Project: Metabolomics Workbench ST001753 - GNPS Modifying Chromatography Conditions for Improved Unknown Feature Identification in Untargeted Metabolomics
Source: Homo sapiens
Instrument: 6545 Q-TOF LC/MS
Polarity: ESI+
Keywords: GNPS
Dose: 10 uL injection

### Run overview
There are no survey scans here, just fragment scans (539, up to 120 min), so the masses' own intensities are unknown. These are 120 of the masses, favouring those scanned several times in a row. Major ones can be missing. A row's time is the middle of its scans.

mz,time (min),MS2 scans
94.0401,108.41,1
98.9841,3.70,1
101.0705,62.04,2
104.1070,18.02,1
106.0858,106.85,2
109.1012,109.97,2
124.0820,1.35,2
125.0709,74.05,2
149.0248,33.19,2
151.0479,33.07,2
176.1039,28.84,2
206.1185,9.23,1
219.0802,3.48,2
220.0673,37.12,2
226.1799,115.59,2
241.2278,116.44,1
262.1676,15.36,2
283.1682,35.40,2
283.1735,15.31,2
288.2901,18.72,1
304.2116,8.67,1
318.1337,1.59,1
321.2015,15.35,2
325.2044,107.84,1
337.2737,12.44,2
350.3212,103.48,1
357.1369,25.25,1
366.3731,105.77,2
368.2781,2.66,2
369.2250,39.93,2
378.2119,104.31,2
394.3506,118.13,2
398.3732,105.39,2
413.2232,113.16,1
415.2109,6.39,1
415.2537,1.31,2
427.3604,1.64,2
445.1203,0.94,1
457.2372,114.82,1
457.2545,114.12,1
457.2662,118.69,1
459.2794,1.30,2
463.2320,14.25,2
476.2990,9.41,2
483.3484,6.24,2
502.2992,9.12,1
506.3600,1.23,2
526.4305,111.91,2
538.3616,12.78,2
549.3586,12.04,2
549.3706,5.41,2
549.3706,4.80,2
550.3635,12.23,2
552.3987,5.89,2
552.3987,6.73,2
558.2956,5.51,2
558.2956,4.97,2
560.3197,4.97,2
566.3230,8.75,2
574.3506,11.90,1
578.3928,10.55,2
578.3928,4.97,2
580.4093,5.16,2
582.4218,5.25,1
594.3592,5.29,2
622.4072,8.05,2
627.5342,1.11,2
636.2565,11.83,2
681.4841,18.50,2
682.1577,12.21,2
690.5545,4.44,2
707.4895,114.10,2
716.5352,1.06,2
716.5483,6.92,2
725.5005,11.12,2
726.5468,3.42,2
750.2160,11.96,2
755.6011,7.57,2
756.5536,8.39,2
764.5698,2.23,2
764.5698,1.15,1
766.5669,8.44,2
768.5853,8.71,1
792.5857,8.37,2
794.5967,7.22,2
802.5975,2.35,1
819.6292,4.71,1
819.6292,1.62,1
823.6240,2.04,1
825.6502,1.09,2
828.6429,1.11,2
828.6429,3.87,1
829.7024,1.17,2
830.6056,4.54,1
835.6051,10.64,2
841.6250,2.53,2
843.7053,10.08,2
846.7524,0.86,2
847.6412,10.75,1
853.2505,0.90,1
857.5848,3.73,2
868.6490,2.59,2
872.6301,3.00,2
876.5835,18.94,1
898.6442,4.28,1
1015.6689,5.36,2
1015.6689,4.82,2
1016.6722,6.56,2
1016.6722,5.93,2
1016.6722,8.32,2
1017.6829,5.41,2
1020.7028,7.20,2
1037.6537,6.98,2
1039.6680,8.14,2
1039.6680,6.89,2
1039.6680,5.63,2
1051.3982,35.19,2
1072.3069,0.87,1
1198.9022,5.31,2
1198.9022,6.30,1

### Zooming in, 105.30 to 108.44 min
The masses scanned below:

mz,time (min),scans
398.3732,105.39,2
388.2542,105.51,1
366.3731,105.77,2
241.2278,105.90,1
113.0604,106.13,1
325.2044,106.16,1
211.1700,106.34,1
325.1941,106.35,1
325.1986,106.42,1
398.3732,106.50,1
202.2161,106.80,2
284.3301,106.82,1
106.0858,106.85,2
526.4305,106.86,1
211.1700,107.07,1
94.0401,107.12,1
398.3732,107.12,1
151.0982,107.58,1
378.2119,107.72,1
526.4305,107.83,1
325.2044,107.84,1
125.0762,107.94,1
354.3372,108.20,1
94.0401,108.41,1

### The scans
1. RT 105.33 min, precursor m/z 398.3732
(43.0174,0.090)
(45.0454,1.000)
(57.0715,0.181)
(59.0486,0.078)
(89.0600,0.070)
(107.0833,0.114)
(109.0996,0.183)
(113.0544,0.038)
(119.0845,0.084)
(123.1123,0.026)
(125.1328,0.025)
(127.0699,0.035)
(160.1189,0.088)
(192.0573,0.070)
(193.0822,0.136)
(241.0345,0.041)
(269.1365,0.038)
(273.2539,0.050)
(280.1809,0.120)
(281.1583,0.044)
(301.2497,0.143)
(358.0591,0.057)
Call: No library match. Candidate ion formulas, none certain: C23H48N3O2+, score 0.13. Low-mass fragments fit 89.0600 C4H9O2+, 59.0486 C3H7O+, 43.0174 C2H3O+.

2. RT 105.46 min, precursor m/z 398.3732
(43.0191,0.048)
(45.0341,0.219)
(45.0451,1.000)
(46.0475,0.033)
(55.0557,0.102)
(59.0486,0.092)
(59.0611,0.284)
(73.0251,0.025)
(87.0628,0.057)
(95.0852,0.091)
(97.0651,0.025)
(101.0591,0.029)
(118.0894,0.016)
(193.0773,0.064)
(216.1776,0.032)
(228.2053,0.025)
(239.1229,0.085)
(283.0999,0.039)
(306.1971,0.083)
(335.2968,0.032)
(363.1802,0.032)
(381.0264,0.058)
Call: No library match. Candidate ion formulas, none certain: C23H48N3O2+, score 0.35. Low-mass fragments fit 95.0852 C7H11+, 59.0611 C2H7N2+, 59.0486 C3H7O+, 45.0341 C2H5O+.

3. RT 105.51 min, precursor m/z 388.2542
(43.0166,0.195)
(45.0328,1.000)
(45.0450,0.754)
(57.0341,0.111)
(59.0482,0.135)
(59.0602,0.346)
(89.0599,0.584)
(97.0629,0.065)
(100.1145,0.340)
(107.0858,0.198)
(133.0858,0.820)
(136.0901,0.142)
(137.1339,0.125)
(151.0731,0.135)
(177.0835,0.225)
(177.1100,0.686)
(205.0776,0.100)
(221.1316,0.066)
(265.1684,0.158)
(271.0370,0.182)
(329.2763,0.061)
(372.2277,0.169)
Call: [M+NH4]+ of C16H34O9, probably Octaethylene glycol, OCCOCCOCCOCCOCCOCCOCCOCCO.

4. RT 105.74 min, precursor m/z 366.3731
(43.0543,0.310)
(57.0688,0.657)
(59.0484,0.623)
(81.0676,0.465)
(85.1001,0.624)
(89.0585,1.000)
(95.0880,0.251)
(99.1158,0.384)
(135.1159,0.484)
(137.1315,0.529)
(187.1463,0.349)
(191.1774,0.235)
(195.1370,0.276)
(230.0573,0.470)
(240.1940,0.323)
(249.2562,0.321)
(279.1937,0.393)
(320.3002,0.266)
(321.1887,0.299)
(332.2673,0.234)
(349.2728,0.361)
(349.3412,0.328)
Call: Fragment formulas: 85.1001 C6H13+, 59.0484 C3H7O+, 57.0688 C4H9+. Tentative composition C24H48NO+. Much of the strong signal is not assigned to this ion.

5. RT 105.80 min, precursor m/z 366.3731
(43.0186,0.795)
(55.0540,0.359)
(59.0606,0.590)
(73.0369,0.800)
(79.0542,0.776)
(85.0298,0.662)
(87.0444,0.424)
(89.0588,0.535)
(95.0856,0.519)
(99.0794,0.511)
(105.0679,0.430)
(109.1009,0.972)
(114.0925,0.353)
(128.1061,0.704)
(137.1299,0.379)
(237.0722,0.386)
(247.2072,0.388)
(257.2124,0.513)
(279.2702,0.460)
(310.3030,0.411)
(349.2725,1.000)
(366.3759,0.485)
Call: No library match. No confident formula. Low-mass fragments fit 109.1009 C8H13+, 89.0588 C4H9O2+, 79.0542 C6H7+, 59.0606 C2H7N2+, 43.0186 C2H3O+. Often a marker: 89.0588 (polyethylene glycol unit); isomers are possible.

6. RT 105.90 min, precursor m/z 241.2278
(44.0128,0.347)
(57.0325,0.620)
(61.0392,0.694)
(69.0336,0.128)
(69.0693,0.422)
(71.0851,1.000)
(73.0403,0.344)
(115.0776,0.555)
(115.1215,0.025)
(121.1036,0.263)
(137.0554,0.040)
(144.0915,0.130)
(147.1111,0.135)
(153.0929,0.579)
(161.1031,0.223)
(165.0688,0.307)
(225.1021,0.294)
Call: Fragment formulas: 71.0851 C5H11+, 69.0693 C5H9+, 57.0325 C3H5O+. Tentative composition C14H29N2O+.

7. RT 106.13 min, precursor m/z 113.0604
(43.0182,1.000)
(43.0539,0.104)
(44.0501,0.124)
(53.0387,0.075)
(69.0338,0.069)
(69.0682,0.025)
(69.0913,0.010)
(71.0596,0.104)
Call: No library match. No confident formula. Low-mass fragments fit 53.0387 C4H5+, 44.0501 C2H6N+, 43.0539 C3H7+, 43.0182 C2H3O+.

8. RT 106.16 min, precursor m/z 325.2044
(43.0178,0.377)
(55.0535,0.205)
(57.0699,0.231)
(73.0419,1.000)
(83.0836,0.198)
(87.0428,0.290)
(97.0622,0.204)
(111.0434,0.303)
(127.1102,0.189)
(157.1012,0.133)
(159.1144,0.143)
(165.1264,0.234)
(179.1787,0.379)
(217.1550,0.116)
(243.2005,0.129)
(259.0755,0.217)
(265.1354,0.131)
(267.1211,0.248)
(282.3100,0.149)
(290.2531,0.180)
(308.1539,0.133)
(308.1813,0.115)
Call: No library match. No confident formula. Low-mass fragments fit 87.0428 C4H7O2+, 57.0699 C4H9+, 55.0535 C4H7+, 43.0178 C2H3O+.

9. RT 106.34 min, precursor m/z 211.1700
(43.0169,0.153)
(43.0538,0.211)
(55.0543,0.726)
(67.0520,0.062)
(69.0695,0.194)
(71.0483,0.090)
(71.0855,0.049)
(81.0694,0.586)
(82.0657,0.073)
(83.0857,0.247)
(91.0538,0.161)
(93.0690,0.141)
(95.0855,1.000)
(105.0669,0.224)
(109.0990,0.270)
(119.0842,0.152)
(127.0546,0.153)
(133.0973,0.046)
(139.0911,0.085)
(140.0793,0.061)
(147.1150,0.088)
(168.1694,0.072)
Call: Tentatively the lipid FA 13:1;O (C13H24O3, [M+H-H2O]+).

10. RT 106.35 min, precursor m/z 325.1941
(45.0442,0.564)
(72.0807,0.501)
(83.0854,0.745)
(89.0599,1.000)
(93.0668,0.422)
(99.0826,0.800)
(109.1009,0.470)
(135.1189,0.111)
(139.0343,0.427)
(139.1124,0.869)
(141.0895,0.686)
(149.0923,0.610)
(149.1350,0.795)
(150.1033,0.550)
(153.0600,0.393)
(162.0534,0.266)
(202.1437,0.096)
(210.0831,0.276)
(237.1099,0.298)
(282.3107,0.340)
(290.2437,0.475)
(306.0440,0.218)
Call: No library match. No confident formula. Low-mass fragments fit 139.1124 C9H15O+, 109.1009 C8H13+, 89.0599 C4H9O2+, 83.0854 C6H11+, 72.0807 C4H10N+. Often a marker: 89.0599 (polyethylene glycol unit); isomers are possible.

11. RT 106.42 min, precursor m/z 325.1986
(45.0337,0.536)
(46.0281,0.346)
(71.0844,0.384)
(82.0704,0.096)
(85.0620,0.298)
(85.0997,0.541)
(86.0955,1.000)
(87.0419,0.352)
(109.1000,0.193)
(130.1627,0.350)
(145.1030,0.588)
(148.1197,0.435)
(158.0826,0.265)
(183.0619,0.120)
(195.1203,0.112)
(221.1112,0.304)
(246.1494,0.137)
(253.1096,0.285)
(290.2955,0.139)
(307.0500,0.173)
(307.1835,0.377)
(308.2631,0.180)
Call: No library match. No confident formula. Low-mass fragments fit 86.0955 C5H12N+, 71.0844 C5H11+, 45.0337 C2H5O+. Often a marker: 86.0955 (leucine or isoleucine immonium); isomers are possible.

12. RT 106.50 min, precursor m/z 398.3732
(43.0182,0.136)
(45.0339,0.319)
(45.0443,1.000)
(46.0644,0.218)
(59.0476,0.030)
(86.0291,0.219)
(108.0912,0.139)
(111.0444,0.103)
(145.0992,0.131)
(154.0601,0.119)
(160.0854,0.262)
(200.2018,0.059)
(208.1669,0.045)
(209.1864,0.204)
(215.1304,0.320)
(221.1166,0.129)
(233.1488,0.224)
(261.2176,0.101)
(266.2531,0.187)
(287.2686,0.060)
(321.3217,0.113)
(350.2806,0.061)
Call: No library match. Candidate ion formulas, none certain: C23H48N3O2+, score 0.11. Low-mass fragments fit 46.0644 C2H8N+, 45.0339 C2H5O+, 43.0182 C2H3O+.

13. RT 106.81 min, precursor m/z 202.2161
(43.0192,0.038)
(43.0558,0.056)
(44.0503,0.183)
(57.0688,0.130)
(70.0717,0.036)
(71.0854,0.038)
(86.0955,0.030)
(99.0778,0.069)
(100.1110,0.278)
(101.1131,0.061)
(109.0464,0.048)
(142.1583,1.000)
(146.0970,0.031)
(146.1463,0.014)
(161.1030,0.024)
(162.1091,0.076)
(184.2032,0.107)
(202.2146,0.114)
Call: C12H28NO+; most likely C12H27NO as [M+H]+. No structure assigned. Class: Organonitrogen compounds.
Candidates for C12H27NO [M+H]+, with the chance of each:
0.14 4-(dibutylamino)butan-2-ol, CCCCN(CCCC)CCC(C)O (in silico)
0.86 other

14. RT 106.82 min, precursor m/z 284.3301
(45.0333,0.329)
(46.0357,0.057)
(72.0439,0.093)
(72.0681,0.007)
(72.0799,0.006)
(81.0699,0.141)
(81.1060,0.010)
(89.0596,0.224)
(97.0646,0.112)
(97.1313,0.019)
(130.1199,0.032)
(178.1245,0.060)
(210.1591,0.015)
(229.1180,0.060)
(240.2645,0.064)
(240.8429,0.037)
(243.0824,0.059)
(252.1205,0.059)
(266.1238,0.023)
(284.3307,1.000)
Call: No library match. No confident formula. Low-mass fragments fit 81.0699 C6H9+, 72.0439 C3H6NO+, 45.0333 C2H5O+.

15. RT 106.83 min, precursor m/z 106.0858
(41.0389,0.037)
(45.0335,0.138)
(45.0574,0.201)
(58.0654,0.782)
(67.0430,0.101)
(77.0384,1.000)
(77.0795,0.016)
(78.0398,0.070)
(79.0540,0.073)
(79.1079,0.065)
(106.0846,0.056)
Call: Tentative composition C4H12NO2+.

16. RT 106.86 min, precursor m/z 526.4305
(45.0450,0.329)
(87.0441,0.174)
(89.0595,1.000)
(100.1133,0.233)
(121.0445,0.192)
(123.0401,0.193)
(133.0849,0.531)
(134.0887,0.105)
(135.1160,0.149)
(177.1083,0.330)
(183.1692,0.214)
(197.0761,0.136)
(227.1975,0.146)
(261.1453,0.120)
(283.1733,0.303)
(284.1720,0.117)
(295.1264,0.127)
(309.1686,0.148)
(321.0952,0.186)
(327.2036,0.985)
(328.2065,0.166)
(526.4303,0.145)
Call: Tentative composition C27H60NO8+. The call may need more than this one scan.

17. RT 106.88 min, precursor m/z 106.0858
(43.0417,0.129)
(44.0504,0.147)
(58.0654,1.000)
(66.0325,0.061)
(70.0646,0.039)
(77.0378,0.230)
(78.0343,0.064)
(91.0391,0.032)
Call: Fragments: 58.0654 C3H8N+, 44.0504 C2H6N+. C4H12NO2+; most likely C4H11NO2 as [M+H]+. No structure assigned.

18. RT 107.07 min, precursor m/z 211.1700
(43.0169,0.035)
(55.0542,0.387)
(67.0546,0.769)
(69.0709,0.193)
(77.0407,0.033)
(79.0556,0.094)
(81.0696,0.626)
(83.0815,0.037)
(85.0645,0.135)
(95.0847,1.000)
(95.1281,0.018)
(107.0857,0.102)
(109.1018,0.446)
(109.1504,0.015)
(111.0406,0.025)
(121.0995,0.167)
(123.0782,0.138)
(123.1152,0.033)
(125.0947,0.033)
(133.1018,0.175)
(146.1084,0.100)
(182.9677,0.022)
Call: Peaks explained: 95.0847 C7H11+, 67.0546 C5H7+. Tentatively the lipid FA 13:1;O (C13H24O3, [M+H-H2O]+).

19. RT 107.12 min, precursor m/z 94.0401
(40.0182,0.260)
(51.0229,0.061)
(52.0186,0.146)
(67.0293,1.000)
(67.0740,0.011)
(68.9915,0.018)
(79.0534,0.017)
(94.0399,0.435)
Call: C4H4N3+; most likely C4H3N3 as [M+H]+. No structure assigned.
Candidates for C4H3N3 [M+H]+, with the chance of each:
0.08 1H-imidazole-5-carbonitrile, N#Cc1cnc[nH]1
0.07 2-(aminomethylidene)propanedinitrile, N#CC(C#N)=CN
0.85 other

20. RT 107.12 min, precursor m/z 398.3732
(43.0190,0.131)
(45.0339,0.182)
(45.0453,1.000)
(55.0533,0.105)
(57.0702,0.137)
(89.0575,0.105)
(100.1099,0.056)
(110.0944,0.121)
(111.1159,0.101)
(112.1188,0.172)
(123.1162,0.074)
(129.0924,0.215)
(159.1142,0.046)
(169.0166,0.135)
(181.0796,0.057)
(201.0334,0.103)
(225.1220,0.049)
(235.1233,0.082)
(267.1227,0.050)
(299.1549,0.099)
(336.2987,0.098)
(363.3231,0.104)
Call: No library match. Candidate ion formulas, none certain: C23H48N3O2+, score 0.20. Low-mass fragments fit 111.1159 C8H15+, 57.0702 C4H9+, 55.0533 C4H7+, 45.0339 C2H5O+, 43.0190 C2H3O+.

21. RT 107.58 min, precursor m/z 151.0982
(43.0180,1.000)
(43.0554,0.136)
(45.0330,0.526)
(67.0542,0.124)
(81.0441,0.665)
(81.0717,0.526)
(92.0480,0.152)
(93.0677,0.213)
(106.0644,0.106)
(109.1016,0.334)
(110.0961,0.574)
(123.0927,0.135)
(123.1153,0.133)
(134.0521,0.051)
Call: Tentative composition C7H11N4+. Much of the strong signal is not assigned to this ion.

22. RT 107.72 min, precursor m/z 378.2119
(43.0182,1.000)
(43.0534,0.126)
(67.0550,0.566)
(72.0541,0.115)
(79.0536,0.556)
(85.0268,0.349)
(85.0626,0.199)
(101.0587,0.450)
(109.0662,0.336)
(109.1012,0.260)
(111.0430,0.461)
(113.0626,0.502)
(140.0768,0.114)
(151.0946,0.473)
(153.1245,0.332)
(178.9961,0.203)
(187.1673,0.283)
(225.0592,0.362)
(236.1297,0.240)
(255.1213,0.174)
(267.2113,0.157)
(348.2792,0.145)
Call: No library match. No confident formula. Low-mass fragments fit 109.1012 C8H13+, 79.0536 C6H7+, 67.0550 C5H7+, 43.0534 C3H7+, 43.0182 C2H3O+.

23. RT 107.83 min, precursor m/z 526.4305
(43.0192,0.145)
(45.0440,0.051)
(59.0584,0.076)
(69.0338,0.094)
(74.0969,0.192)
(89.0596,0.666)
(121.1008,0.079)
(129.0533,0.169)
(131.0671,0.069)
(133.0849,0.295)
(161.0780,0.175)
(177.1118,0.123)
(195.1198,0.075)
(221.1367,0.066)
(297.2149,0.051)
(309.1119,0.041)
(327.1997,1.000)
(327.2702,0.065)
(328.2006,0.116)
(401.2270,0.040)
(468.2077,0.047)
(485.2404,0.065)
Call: C27H60NO8+; most likely C27H56O8 as [M+NH4]+. No structure assigned. Class: Organooxygen compounds.
Candidates for C27H56O8 [M+NH4]+, with the chance of each:
0.07 CCCCCCCCCCCC(C)OCCOCCOCCOCCOCCOCCOCCO (in silico)
0.07 CCCCCCCCCCCCCOCCOCCOCCOCCOCCOCCOCCO
0.86 other

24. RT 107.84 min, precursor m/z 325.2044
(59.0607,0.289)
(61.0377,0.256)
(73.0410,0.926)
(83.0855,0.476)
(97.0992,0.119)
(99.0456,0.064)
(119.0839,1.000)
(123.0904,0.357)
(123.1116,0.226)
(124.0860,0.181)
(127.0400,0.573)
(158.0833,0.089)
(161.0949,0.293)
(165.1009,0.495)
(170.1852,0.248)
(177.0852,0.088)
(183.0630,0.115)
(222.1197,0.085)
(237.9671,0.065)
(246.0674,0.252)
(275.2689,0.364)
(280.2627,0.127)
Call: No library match. No confident formula. Low-mass fragments fit 83.0855 C6H11+, 59.0607 C2H7N2+.

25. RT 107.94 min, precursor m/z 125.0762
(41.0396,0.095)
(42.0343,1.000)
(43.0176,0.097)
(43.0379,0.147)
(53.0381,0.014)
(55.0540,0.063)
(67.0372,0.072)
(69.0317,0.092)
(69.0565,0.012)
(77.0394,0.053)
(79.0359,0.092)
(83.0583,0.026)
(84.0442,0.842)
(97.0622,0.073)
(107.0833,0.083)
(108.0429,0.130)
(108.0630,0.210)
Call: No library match. No confident formula.

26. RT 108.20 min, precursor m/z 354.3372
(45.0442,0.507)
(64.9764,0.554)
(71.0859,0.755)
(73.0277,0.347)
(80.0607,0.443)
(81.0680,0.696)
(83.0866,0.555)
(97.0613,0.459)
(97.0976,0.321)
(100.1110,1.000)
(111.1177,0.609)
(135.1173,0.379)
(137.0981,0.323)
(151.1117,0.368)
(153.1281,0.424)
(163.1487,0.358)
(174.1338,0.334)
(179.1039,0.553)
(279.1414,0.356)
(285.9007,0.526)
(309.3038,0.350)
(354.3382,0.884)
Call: Tentative composition C22H44NO2+.

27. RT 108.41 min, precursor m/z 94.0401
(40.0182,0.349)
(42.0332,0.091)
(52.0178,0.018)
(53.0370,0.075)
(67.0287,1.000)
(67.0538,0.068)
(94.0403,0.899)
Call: Assigned product ions: 67.0287 C3H3N2+, 40.0182 C2H2N+. C4H4N3+; most likely C4H3N3 as [M+H]+. No structure assigned.

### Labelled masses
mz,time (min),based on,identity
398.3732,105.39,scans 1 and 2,unknown
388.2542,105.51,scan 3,"likely Octaethylene glycol, C16H34O9 [M+NH4]+, usually a lab contaminant"
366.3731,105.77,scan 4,tentatively C24H48NO+ (the spectrum may be mixed)
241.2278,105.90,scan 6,tentatively C14H29N2O+
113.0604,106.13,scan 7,unknown
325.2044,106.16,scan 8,unknown
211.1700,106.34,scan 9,"tentatively FA 13:1;O, C13H24O3 [M+H-H2O]+"
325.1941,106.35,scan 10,unknown
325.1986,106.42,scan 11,unknown
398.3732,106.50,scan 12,unknown
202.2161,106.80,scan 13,probably C12H27NO [M+H]+
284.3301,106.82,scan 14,unknown
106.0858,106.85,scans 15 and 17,probably C4H11NO2 [M+H]+
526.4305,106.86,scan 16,tentatively C27H60NO8+
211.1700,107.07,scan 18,"tentatively FA 13:1;O, C13H24O3 [M+H-H2O]+"
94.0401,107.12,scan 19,probably C4H3N3 [M+H]+
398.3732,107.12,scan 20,unknown
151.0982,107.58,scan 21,tentatively C7H11N4+ (the spectrum may be mixed)
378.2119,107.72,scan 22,unknown
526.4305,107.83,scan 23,probably C27H56O8 [M+NH4]+
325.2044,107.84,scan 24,unknown
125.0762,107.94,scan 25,unknown
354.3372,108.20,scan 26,tentatively C22H44NO2+
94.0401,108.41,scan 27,probably C4H3N3 [M+H]+